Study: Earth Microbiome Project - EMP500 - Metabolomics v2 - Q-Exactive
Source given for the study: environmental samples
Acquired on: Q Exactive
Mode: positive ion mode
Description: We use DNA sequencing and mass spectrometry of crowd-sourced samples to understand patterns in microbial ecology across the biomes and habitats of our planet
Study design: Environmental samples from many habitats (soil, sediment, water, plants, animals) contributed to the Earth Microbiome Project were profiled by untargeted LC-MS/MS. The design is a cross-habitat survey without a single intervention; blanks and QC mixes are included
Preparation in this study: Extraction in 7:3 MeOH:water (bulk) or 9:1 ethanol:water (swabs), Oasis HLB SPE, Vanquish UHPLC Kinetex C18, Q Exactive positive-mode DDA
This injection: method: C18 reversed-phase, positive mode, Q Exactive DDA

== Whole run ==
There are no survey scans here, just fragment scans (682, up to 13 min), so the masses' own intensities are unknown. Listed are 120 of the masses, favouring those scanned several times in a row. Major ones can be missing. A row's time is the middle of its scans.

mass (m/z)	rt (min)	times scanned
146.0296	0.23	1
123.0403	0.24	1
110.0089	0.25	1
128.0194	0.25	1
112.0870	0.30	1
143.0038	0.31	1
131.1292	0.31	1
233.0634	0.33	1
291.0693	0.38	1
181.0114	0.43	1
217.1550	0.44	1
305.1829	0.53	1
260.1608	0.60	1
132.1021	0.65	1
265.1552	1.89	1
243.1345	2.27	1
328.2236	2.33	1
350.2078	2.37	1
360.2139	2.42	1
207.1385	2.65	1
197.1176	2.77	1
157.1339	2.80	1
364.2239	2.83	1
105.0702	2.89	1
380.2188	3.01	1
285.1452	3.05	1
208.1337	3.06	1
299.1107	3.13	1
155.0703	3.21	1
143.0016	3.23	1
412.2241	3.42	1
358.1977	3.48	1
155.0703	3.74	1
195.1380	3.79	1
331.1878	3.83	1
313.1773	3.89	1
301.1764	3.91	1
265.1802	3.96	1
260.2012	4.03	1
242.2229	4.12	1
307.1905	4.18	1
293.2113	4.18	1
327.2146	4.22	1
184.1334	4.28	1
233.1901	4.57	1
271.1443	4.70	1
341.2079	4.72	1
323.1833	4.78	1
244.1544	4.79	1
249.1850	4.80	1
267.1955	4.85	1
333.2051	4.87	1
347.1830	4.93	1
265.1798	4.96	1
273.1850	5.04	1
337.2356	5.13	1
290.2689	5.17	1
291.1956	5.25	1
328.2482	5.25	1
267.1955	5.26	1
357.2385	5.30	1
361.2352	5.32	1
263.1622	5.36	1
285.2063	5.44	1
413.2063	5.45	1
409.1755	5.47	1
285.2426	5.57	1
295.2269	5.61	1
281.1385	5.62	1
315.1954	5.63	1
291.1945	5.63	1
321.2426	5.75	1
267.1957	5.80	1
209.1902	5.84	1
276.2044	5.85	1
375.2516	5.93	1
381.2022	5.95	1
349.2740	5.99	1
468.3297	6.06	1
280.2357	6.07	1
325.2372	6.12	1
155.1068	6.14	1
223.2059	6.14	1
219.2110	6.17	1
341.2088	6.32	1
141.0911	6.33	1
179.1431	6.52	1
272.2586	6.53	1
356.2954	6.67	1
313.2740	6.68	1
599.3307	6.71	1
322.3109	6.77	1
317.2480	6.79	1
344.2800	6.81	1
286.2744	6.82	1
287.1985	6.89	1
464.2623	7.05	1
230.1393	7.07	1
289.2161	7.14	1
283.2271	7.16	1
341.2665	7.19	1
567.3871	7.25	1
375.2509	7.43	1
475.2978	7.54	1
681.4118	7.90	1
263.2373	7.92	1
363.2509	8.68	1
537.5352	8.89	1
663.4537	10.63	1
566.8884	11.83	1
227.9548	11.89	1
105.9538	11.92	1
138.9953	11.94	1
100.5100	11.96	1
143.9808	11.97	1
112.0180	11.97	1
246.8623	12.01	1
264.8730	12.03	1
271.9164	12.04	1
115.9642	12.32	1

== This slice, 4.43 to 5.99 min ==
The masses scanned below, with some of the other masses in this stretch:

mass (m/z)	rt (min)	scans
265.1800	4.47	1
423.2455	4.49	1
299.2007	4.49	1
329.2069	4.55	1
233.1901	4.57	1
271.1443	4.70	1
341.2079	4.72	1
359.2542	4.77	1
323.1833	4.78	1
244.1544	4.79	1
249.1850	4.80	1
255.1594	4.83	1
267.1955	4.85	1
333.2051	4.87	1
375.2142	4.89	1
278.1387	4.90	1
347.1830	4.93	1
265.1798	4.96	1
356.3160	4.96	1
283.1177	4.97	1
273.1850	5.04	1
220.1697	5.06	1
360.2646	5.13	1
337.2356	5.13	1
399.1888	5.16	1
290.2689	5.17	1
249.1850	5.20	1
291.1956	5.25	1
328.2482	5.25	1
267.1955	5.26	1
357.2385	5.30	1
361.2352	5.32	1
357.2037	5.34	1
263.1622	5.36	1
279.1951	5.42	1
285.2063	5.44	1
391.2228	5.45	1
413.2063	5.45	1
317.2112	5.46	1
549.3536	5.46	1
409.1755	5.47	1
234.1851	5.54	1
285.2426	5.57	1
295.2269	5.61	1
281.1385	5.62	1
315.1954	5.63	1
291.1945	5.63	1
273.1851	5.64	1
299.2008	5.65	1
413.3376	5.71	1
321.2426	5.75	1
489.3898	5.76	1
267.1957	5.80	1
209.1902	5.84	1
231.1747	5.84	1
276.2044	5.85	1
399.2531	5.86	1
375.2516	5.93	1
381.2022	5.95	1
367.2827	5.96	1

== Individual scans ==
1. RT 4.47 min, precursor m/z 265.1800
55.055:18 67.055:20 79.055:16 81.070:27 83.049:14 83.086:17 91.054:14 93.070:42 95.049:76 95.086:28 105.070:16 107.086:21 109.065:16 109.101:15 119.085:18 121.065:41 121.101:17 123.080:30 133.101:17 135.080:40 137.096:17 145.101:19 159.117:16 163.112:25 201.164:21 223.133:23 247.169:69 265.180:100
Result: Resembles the [M+H-H2O]+ spectrum of FA 18:3;O2 (m/z 293.2111); the precursor differs by -C2H4. That gives C16H25O3+. Treat the relationship as a lead only.
Fragment ions:
  m/z 265.180 C16H25O3+ (precursor)
  m/z 247.169 C16H23O2+ (H2O lost)
  m/z 223.133 C13H19O3+ (C3H6 lost)
  m/z 163.112 C11H15O+
  m/z 159.117 C12H15+
  m/z 145.101 C11H13+
  m/z 137.096 C9H13O+
  m/z 135.080 C9H11O+
  m/z 133.101 C10H13+
  m/z 123.080 C8H11O+
  m/z 121.101 C9H13+
  m/z 121.065 C8H9O+
  m/z 119.085 C9H11+
  m/z 109.101 C8H13+
  m/z 109.065 C7H9O+
  m/z 107.086 C8H11+
  m/z 105.070 C8H9+
  m/z 95.086 C7H11+
  m/z 95.049 C6H7O+
  m/z 93.070 C7H9+
  m/z 91.054 C7H7+
  m/z 83.086 C6H11+
  m/z 83.049 C5H7O+
  m/z 81.070 C6H9+
  m/z 79.055 C6H7+
  m/z 67.055 C5H7+
  m/z 55.055 C4H7+

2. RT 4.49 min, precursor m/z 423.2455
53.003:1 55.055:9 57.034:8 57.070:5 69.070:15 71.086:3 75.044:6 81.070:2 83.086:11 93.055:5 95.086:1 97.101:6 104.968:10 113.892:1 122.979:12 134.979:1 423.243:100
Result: Low-mass fragments fit 97.101 C7H13+, 95.086 C7H11+, 93.055 C3H9O3+, 83.086 C6H11+, 81.070 C6H9+, 75.044 C3H7O2+, 71.086 C5H11+, 69.070 C5H9+, 57.070 C4H9+, 57.034 C3H5O+, 55.055 C4H7+.

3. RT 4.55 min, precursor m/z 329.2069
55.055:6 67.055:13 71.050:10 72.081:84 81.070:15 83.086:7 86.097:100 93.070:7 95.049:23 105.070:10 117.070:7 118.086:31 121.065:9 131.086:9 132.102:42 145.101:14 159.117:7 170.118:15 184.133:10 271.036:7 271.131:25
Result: Formula candidates: C16H29N2O5+, score 0.30. Low-mass fragments fit 170.118 C9H16NO2+, 159.117 C12H15+, 145.101 C11H13+, 132.102 C6H14NO2+, 131.086 C10H11+, 121.065 C8H9O+, 118.086 C5H12NO2+, 117.070 C9H9+, 105.070 C8H9+, 95.049 C6H7O+, 93.070 C7H9+, 86.097 C5H12N+, 83.086 C6H11+, 81.070 C6H9+, 72.081 C4H10N+, 71.050 C4H7O+, 67.055 C5H7+, 55.055 C4H7+.

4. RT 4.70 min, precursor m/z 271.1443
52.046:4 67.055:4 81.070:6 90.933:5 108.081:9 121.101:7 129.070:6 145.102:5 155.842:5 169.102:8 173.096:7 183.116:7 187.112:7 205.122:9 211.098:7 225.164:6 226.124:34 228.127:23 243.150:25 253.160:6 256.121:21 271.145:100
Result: Tentative composition C16H19N2O2+. (p = 0.84).
Fragment ions:
  m/z 271.145 C16H19N2O2+ (precursor)
  m/z 256.121 C15H16N2O2+•
  m/z 243.150 C15H19N2O+ (CO lost)
  m/z 228.127 C14H16N2O+•
  m/z 226.124 C15H16NO+ (CH3NO lost)
  m/z 205.122 C13H17O2+ (C3H2N2 lost)
  m/z 187.112 C13H15O+ (C3H4N2O lost)
  m/z 183.116 C14H15+ (C2H4N2O2 lost)
  m/z 173.096 C12H13O+ (C4H6N2O lost)
  m/z 169.102 C13H13+
  m/z 145.102 C11H13+
  m/z 129.070 C10H9+
  m/z 121.101 C9H13+
  m/z 108.081 C7H10N+
  m/z 81.070 C6H9+
  m/z 67.055 C5H7+

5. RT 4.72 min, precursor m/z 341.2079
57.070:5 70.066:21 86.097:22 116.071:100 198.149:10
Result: Likely formula C17H28N2O5 ([M+H]+, ion C17H29N2O5+). (p = 0.99). Class: Carboxylic acids and derivatives.
Chance of each structure for C17H28N2O5 [M+H]+:
  CCC(C)C(=O)C(=O)NC(C(=O)N1CCCC1C(=O)O)C(C)CC (in silico), p=8%
  CCC(C)C(NC(=O)C(=O)CC(C)C)C(=O)N1CCCC1C(=O)O (in silico), p=3%
  not listed, p=89%
Fragment ions:
  m/z 198.149 C11H20NO2+
  m/z 116.071 C5H10NO2+
  m/z 86.097 C5H12N+
  m/z 70.066 C4H8N+
  m/z 57.070 C4H9+

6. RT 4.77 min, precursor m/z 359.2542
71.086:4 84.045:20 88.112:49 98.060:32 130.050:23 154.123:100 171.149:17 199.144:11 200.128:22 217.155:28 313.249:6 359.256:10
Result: Likely formula C18H34N2O5 ([M+H]+, ion C18H35N2O5+). (p = 0.95). Class: Carboxylic acids and derivatives.
Fragment ions:
  m/z 359.256 C18H35N2O5+ (precursor)
  m/z 313.249 C17H33N2O3+ (CH2O2 lost)
  m/z 217.155 C10H21N2O3+
  m/z 200.128 C10H18NO3+
  m/z 199.144 C10H19N2O2+
  m/z 171.149 C9H19N2O+
  m/z 154.123 C9H16NO+
  m/z 130.050 C5H8NO3+
  m/z 98.060 C5H8NO+
  m/z 88.112 C5H14N+
  m/z 84.045 C4H6NO+
  m/z 71.086 C5H11+

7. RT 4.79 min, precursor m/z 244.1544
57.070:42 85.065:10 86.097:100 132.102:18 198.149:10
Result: Composition C12H22NO4+; not identified further. (p = 1.00). Class: Carboxylic acids and derivatives.
Fragment ions:
  m/z 198.149 C11H20NO2+ (CH2O2 lost)
  m/z 132.102 C6H14NO2+
  m/z 86.097 C5H12N+
  m/z 85.065 C5H9O+
  m/z 57.070 C4H9+

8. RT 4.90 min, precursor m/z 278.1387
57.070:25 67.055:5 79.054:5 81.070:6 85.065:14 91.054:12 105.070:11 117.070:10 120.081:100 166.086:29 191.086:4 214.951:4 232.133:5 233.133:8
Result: Likely formula C15H19NO4 ([M+H]+, ion C15H20NO4+). (p = 0.96). Class: Carboxylic acids and derivatives.
Chance of each structure for C15H19NO4 [M+H]+:
  CC(C)CC(=O)C(=O)NC(Cc1ccccc1)C(=O)O (in silico), p=15%
  CCC(C)C(=O)C(=O)NC(Cc1ccccc1)C(=O)O (in silico), p=3%
  not listed, p=82%
Fragment ions:
  m/z 232.133 C14H18NO2+ (CH2O2 lost)
  m/z 166.086 C9H12NO2+
  m/z 120.081 C8H10N+
  m/z 117.070 C9H9+
  m/z 105.070 C8H9+
  m/z 91.054 C7H7+
  m/z 85.065 C5H9O+
  m/z 81.070 C6H9+
  m/z 79.054 C6H7+
  m/z 67.055 C5H7+
  m/z 57.070 C4H9+

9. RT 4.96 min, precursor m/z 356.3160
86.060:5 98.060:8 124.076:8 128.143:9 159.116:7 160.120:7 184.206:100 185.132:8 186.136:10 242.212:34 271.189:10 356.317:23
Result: Composition C21H42NO3+; not identified further. (p = 0.92).
Fragment ions:
  m/z 356.317 C21H42NO3+ (precursor)
  m/z 242.212 C14H28NO2+
  m/z 185.132 C14H17+
  m/z 184.206 C12H26N+
  m/z 159.116 C12H15+
  m/z 128.143 C8H18N+
  m/z 124.076 C7H10NO+
  m/z 98.060 C5H8NO+
  m/z 86.060 C4H8NO+

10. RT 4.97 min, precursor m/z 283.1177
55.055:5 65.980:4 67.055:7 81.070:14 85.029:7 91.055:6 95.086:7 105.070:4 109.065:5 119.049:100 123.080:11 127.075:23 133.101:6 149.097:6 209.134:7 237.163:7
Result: Likely formula C14H18O6 ([M+H]+, ion C14H19O6+). (p = 0.75).
Fragment ions:
  m/z 149.097 C10H13O+
  m/z 133.101 C10H13+
  m/z 127.075 C7H11O2+
  m/z 123.080 C8H11O+
  m/z 119.049 C8H7O+
  m/z 109.065 C7H9O+
  m/z 105.070 C8H9+
  m/z 95.086 C7H11+
  m/z 91.055 C7H7+
  m/z 85.029 C4H5O2+
  m/z 81.070 C6H9+
  m/z 67.055 C5H7+
  m/z 55.055 C4H7+

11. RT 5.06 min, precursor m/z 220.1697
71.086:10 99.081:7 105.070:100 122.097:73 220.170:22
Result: Likely formula C14H21NO ([M+H]+, ion C14H22NO+). (p = 1.00). Class: Fatty Acyls.
Chance of each structure for C14H21NO [M+H]+:
  3-methyl-N-(2-phenylethyl)pentanamide, CCC(C)CC(=O)NCCc1ccccc1, p=13%
  Phenylethylamide 219.2, CCCCCC(=O)NCCc1ccccc1, p=9%
  not listed, p=78%
Fragment ions:
  m/z 220.170 C14H22NO+ (precursor)
  m/z 122.097 C8H12N+ (C6H10O lost)
  m/z 105.070 C8H9+
  m/z 99.081 C6H11O+
  m/z 71.086 C5H11+

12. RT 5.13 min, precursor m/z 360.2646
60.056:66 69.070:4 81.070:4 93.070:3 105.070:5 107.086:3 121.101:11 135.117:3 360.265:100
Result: Tentative composition C21H34N3O2+. (p = 0.86).
Fragment ions:
  m/z 360.265 C21H34N3O2+ (precursor)
  m/z 135.117 C10H15+
  m/z 121.101 C9H13+
  m/z 107.086 C8H11+
  m/z 105.070 C8H9+
  m/z 93.070 C7H9+
  m/z 81.070 C6H9+
  m/z 69.070 C5H9+

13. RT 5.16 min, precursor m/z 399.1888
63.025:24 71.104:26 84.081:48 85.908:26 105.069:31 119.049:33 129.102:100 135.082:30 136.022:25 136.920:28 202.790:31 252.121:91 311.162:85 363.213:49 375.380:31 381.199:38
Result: Neutral losses: HCl to 363.213. Low-mass fragments fit 129.102 C6H13N2O+, 84.081 C5H10N+.

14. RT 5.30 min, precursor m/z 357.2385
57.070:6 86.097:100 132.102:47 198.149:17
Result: Likely formula C18H32N2O5 ([M+H]+, ion C18H33N2O5+). (p = 0.99). Class: Carboxylic acids and derivatives.
Fragment ions:
  m/z 198.149 C11H20NO2+
  m/z 132.102 C6H14NO2+
  m/z 86.097 C5H12N+
  m/z 57.070 C4H9+

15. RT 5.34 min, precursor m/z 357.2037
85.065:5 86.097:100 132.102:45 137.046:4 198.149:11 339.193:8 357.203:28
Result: Formula only (level 4): C18H24N6O2, [M+H]+.
Fragment ions:
  m/z 357.203 C18H25N6O2+ (precursor)
  m/z 339.193 C18H23N6O+ (H2O lost)
  m/z 198.149 C11H20NO2+
  m/z 137.046 C5H5N4O+
  m/z 132.102 C6H14NO2+
  m/z 86.097 C5H12N+
  m/z 85.065 C5H9O+

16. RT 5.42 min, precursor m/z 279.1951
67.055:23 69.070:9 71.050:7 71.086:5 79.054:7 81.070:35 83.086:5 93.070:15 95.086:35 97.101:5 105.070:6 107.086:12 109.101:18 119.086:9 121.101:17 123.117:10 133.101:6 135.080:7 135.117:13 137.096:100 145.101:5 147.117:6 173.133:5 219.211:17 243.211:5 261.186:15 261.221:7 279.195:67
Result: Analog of FA 18:4; mass difference +1.9793, +O -CH2. Likely C17H26O3, observed as [M+H]+. The formula is firmer than the structure.
Fragment ions:
  m/z 279.195 C17H27O3+ (precursor)
  m/z 261.186 C17H25O2+ (H2O lost)
  m/z 147.117 C11H15+
  m/z 145.101 C11H13+
  m/z 137.096 C9H13O+
  m/z 135.117 C10H15+
  m/z 135.080 C9H11O+
  m/z 133.101 C10H13+
  m/z 123.117 C9H15+
  m/z 121.101 C9H13+
  m/z 119.086 C9H11+
  m/z 109.101 C8H13+
  m/z 107.086 C8H11+
  m/z 105.070 C8H9+
  m/z 97.101 C7H13+
  m/z 95.086 C7H11+
  m/z 93.070 C7H9+
  m/z 83.086 C6H11+
  m/z 81.070 C6H9+
  m/z 79.054 C6H7+
  m/z 71.086 C5H11+
  m/z 71.050 C4H7O+
  m/z 69.070 C5H9+
  m/z 67.055 C5H7+

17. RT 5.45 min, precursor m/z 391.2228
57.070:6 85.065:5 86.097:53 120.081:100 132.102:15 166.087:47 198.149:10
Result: Likely formula C21H30N2O5 ([M+H]+, ion C21H31N2O5+). (p = 0.99). Class: Carboxylic acids and derivatives.
Chance of each structure for C21H30N2O5 [M+H]+:
  CC(C)CC(=O)C(=O)NC(CC(C)C)C(=O)NC(Cc1ccccc1)C(=O)O (in silico), p=9%
  CCC(C)C(=O)C(=O)NC(CC(C)C)C(=O)NC(Cc1ccccc1)C(=O)O (in silico), p=3%
  not listed, p=88%
Fragment ions:
  m/z 198.149 C11H20NO2+
  m/z 166.087 C9H12NO2+
  m/z 132.102 C6H14NO2+
  m/z 120.081 C8H10N+
  m/z 86.097 C5H12N+
  m/z 85.065 C5H9O+
  m/z 57.070 C4H9+

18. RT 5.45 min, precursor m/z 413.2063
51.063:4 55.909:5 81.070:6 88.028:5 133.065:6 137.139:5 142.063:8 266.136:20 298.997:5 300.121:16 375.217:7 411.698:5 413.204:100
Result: Elutes with scan 17, and together they fit one molecule, C21H30N2O5, as [M+H]+ there and [M+Na]+ here. So this ion is probably C21H30N2NaO5+.
Fragment ions:
  m/z 413.204 C21H30N2NaO5+ (precursor)
  m/z 300.121 C15H19NNaO4+
  m/z 266.136 C12H21NNaO4+
  m/z 142.063 C8H9NNa+
  m/z 133.065 C9H9O+
  m/z 81.070 C6H9+

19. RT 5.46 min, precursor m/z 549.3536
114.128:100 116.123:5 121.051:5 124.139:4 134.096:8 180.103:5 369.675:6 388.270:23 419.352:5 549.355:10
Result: Tentative composition C30H49N2O7+. This ion alone may not settle the call. (p = 0.55).
Fragment ions:
  m/z 549.355 C30H49N2O7+ (precursor)
  m/z 419.352 C27H47O3+
  m/z 388.270 C20H38NO6+
  m/z 180.103 C10H14NO2+
  m/z 134.096 C9H12N+
  m/z 114.128 C7H16N+

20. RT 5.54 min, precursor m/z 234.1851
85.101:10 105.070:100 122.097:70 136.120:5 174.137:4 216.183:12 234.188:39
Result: Likely formula C15H23NO ([M+H]+, ion C15H24NO+). (p = 0.96). Class: Fatty Acyls.
Chance of each structure for C15H23NO [M+H]+:
  N-(2-phenylethyl)heptanamide, CCCCCCC(=O)NCCc1ccccc1 (in silico), p=11%
  not listed, p=89%
Fragment ions:
  m/z 234.188 C15H24NO+ (precursor)
  m/z 122.097 C8H12N+
  m/z 105.070 C8H9+
  m/z 85.101 C6H13+

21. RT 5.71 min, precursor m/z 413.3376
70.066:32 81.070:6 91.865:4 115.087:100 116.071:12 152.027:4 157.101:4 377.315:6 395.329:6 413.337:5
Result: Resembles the [M+H]+ spectrum of FA 16:1 amide of ornithine (m/z 369.3112); the precursor differs by +C2H4O. Ion C23H45N2O4+, neutral C23H44N2O4. Treat the relationship as a lead only.
Fragment ions:
  m/z 413.337 C23H45N2O4+ (precursor)
  m/z 157.101 C12H13+
  m/z 116.071 C5H10NO2+
  m/z 115.087 C5H11N2O+
  m/z 81.070 C6H9+
  m/z 70.066 C4H8N+

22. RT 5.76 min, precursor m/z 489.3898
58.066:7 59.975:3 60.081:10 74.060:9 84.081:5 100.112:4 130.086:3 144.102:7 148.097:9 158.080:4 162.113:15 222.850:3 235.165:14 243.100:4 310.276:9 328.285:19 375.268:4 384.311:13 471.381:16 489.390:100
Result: Tentative composition C26H53N2O6+. (p = 0.56).
Fragment ions:
  m/z 489.390 C26H53N2O6+ (precursor)
  m/z 471.381 C26H51N2O5+ (H2O lost)
  m/z 384.311 C22H42NO4+
  m/z 328.285 C19H38NO3+
  m/z 310.276 C19H36NO2+
  m/z 235.165 C10H23N2O4+
  m/z 162.113 C7H16NO3+
  m/z 158.080 C7H12NO3+
  m/z 148.097 C6H14NO3+
  m/z 144.102 C7H14NO2+
  m/z 130.086 C6H12NO2+
  m/z 100.112 C6H14N+
  m/z 84.081 C5H10N+
  m/z 74.060 C3H8NO+
  m/z 60.081 C3H10N+
  m/z 58.066 C3H8N+

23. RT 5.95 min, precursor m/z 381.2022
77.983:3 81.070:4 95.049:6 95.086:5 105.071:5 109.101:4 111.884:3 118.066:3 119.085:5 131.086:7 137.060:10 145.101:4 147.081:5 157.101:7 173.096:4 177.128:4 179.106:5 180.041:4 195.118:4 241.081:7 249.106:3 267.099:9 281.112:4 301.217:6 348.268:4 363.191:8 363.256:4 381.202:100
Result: Tentative composition C19H29N2O6+. (p = 0.80).
Fragment ions:
  m/z 381.202 C19H29N2O6+ (precursor)
  m/z 363.191 C19H27N2O5+ (H2O lost)
  m/z 267.099 C12H15N2O5+
  m/z 241.081 C10H13N2O5+
  m/z 179.106 C11H15O2+
  m/z 177.128 C12H17O+
  m/z 173.096 C12H13O+
  m/z 157.101 C12H13+
  m/z 147.081 C10H11O+
  m/z 145.101 C11H13+
  m/z 137.060 C8H9O2+
  m/z 131.086 C10H11+
  m/z 119.085 C9H11+
  m/z 118.066 C8H8N+
  m/z 109.101 C8H13+
  m/z 105.071 C8H9+
  m/z 95.086 C7H11+
  m/z 95.049 C6H7O+
  m/z 81.070 C6H9+

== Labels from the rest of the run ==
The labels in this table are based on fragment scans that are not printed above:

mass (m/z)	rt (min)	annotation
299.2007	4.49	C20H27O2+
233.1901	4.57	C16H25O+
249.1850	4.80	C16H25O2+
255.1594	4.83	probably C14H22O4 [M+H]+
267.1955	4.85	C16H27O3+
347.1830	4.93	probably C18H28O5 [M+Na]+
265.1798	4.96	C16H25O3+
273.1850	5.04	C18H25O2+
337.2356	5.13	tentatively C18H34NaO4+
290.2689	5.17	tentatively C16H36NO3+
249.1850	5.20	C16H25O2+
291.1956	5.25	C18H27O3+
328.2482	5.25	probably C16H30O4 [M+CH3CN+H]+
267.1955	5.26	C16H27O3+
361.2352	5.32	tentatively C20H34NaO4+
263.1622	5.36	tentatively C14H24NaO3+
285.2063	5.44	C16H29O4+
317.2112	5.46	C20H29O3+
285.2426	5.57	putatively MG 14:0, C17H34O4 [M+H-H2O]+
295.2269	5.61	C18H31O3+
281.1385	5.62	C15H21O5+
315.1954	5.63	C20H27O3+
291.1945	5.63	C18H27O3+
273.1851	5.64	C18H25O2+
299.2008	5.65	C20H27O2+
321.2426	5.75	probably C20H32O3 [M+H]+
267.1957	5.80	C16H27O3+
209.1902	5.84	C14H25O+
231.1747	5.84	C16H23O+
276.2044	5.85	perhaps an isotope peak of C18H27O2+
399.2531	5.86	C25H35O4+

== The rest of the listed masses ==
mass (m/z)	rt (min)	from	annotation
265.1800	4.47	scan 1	C16H25O3+
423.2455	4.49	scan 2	unknown
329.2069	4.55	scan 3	unknown
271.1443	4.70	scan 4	tentatively C16H19N2O2+
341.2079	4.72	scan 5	probably C17H28N2O5 [M+H]+
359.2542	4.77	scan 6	probably C18H34N2O5 [M+H]+
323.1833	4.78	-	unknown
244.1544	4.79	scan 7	C12H22NO4+
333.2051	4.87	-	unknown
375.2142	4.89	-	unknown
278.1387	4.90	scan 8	probably C15H19NO4 [M+H]+
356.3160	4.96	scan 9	C21H42NO3+
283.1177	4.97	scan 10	probably C14H18O6 [M+H]+
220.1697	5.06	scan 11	probably C14H21NO [M+H]+
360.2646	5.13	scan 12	tentatively C21H34N3O2+
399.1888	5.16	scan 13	unknown
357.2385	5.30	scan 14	probably C18H32N2O5 [M+H]+
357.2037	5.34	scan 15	probably C18H24N6O2 [M+H]+
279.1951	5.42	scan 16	probably C17H26O3 [M+H]+
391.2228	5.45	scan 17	probably C21H30N2O5 [M+H]+
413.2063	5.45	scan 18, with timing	probably [M+Na]+ of the molecule that gives 391.2228 (C21H30N2O5)
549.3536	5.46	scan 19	tentatively C30H49N2O7+
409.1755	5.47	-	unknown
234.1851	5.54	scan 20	probably C15H23NO [M+H]+
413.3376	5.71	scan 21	probably C23H44N2O4 [M+H]+
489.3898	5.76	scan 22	tentatively C26H53N2O6+
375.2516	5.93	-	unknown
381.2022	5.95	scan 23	tentatively C19H29N2O6+
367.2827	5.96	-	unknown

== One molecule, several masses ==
- At 5.45 min, 2 masses probably come from one molecule, C21H30N2O5: 391.2228 [M+H]+ and 413.2063 [M+Na]+.